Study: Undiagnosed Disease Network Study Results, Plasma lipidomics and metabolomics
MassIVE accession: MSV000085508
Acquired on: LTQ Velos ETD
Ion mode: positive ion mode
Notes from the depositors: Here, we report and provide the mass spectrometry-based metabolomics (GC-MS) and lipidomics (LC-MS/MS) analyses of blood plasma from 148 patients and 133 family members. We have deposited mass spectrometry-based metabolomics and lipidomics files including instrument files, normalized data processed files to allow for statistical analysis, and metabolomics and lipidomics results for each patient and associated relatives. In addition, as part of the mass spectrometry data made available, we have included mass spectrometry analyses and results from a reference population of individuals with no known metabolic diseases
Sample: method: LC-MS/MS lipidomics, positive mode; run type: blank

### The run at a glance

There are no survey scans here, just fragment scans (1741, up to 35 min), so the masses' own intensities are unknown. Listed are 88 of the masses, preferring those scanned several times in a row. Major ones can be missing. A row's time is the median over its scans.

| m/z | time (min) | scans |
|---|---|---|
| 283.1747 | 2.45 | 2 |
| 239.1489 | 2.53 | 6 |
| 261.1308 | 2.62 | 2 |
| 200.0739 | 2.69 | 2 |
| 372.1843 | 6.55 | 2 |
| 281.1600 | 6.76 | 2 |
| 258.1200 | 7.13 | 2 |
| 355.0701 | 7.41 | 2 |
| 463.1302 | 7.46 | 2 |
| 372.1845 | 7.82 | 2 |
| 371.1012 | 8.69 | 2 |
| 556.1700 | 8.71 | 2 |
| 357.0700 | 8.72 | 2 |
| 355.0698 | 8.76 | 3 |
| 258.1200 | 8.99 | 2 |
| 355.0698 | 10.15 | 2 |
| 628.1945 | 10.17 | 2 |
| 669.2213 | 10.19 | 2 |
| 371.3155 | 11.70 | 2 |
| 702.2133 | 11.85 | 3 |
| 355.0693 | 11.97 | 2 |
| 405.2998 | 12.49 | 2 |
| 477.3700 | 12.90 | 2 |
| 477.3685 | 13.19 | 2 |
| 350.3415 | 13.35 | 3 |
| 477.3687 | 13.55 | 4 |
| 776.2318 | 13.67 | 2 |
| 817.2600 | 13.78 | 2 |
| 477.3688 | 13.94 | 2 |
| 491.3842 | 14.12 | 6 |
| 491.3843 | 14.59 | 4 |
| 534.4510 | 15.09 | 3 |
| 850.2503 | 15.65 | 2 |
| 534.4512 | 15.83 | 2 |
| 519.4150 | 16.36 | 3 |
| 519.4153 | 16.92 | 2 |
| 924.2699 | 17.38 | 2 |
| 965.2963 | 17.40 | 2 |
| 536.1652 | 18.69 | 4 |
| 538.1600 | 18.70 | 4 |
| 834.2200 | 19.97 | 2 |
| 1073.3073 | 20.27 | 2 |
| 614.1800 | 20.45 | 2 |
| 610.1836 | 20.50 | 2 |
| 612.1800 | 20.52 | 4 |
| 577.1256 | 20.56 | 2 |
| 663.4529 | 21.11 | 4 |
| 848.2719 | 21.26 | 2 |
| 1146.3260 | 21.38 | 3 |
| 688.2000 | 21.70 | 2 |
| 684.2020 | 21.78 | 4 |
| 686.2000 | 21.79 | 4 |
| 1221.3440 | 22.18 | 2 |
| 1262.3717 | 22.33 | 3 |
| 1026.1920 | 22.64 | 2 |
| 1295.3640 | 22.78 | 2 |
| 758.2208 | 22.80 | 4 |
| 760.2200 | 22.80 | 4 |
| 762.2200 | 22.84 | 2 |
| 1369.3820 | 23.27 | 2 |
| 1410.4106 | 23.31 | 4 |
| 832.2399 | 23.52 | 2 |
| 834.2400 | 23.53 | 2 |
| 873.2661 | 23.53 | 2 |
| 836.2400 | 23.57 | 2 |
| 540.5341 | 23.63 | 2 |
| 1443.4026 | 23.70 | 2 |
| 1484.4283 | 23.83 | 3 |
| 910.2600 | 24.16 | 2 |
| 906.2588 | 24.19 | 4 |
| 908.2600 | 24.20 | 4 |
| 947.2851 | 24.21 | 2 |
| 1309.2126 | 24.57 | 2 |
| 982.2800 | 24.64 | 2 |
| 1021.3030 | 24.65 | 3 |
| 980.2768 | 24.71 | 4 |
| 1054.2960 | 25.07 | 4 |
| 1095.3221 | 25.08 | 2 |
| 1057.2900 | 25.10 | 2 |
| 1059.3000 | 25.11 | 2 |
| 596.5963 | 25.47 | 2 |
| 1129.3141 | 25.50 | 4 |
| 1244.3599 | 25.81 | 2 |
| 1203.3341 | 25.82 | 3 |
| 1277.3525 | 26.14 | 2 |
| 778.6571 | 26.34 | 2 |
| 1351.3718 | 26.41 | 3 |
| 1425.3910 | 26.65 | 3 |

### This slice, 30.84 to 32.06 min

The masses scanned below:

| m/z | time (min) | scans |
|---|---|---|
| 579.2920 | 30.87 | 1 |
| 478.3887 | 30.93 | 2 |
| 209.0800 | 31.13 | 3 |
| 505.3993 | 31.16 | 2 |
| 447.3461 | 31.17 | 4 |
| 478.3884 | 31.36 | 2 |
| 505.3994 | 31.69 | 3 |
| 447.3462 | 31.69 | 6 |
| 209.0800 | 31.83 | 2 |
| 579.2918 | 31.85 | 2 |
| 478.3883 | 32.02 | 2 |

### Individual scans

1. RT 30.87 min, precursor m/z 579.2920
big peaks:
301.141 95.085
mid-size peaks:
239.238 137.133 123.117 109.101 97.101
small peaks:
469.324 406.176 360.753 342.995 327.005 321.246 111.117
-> Ion formula probably C32H44NaO8+.
Assigned peaks: 95.085 C7H11+; 97.101 C7H13+; 109.101 C8H13+; 111.117 C8H15+; 123.117 C9H15+; 137.133 C10H17+; 239.238 C16H31O+; 301.141 C16H22NaO4+

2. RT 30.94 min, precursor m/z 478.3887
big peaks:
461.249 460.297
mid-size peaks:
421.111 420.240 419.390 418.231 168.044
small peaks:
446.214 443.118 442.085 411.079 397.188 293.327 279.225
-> Ion formula probably C29H52NO4+. Some main peaks are unassigned, so the spectrum may be mixed.

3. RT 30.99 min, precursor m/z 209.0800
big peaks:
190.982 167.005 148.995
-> Ion formula probably C11H13O4+. This scan alone may not settle the call. Some main peaks are unassigned, so the spectrum may be mixed.

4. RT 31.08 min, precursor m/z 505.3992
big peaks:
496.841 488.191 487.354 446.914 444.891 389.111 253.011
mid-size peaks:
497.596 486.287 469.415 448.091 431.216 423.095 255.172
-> Ion formula probably C30H53N2O4+. This scan alone may not settle the call. Some main peaks are unassigned, so the spectrum may be mixed.

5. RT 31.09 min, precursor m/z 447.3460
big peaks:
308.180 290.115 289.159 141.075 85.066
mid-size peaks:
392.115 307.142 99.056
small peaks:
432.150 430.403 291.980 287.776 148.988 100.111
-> Ion formula probably C28H47O4+. Some main peaks are unassigned, so the spectrum may be mixed.

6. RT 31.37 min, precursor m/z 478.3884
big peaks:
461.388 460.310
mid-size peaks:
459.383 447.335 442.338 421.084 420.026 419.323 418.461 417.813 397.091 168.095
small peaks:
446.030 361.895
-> Ion formula probably C29H52NO4+. Some main peaks are unassigned, so the spectrum may be mixed.

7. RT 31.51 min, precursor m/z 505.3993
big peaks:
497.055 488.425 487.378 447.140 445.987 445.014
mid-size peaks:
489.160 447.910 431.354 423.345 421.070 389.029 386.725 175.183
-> Ion formula probably C30H53N2O4+. This scan alone may not settle the call. Some main peaks are unassigned, so the spectrum may be mixed.

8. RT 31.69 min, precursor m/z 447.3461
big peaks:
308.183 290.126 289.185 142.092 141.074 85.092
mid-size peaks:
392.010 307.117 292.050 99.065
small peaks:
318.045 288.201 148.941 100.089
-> Ion formula probably C28H47O4+. Some main peaks are unassigned, so the spectrum may be mixed.

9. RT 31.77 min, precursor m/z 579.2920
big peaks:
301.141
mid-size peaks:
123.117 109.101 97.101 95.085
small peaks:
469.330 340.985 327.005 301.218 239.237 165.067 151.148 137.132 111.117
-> Ion formula probably C32H44NaO8+.
Assigned peaks: 95.085 C7H11+; 97.101 C7H13+; 109.101 C8H13+; 111.117 C8H15+; 123.117 C9H15+; 137.132 C10H17+; 151.148 C11H19+; 239.237 C16H31O+; 301.141 C16H22NaO4+; 301.218 C20H29O2+

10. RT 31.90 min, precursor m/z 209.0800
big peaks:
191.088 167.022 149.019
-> Ion formula probably C11H13O4+. This scan alone may not settle the call. Some main peaks are unassigned, so the spectrum may be mixed.

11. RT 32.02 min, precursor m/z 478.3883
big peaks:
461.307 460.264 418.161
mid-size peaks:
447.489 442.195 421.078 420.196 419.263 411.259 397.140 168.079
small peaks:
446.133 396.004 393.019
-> Ion formula probably C29H52NO4+. Some main peaks are unassigned, so the spectrum may be mixed.

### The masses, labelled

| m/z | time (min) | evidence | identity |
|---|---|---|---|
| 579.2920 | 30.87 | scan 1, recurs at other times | tentatively C32H44NaO8+ (perhaps background, or a peak's tail) |
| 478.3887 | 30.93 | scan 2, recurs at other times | tentatively C29H52NO4+ (the spectrum may be mixed) (perhaps background, or a peak's tail) |
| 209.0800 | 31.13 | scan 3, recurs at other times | tentatively C11H13O4+ (the spectrum may be mixed) (perhaps background, or a peak's tail) |
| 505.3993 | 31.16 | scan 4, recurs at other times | tentatively C30H53N2O4+ (the spectrum may be mixed) (perhaps background, or a peak's tail) |
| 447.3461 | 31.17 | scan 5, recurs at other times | tentatively C28H47O4+ (the spectrum may be mixed) (perhaps background, or a peak's tail) |
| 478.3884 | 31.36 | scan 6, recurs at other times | tentatively C29H52NO4+ (the spectrum may be mixed) (perhaps background, or a peak's tail) |
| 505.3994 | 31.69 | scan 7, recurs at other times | tentatively C30H53N2O4+ (the spectrum may be mixed) (perhaps background, or a peak's tail) |
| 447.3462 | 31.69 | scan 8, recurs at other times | tentatively C28H47O4+ (the spectrum may be mixed) (perhaps background, or a peak's tail) |
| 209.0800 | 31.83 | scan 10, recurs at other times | tentatively C11H13O4+ (the spectrum may be mixed) (perhaps background, or a peak's tail) |
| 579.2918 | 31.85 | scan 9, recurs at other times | tentatively C32H44NaO8+ (perhaps background, or a peak's tail) |
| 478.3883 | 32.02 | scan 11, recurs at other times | tentatively C29H52NO4+ (the spectrum may be mixed) (perhaps background, or a peak's tail) |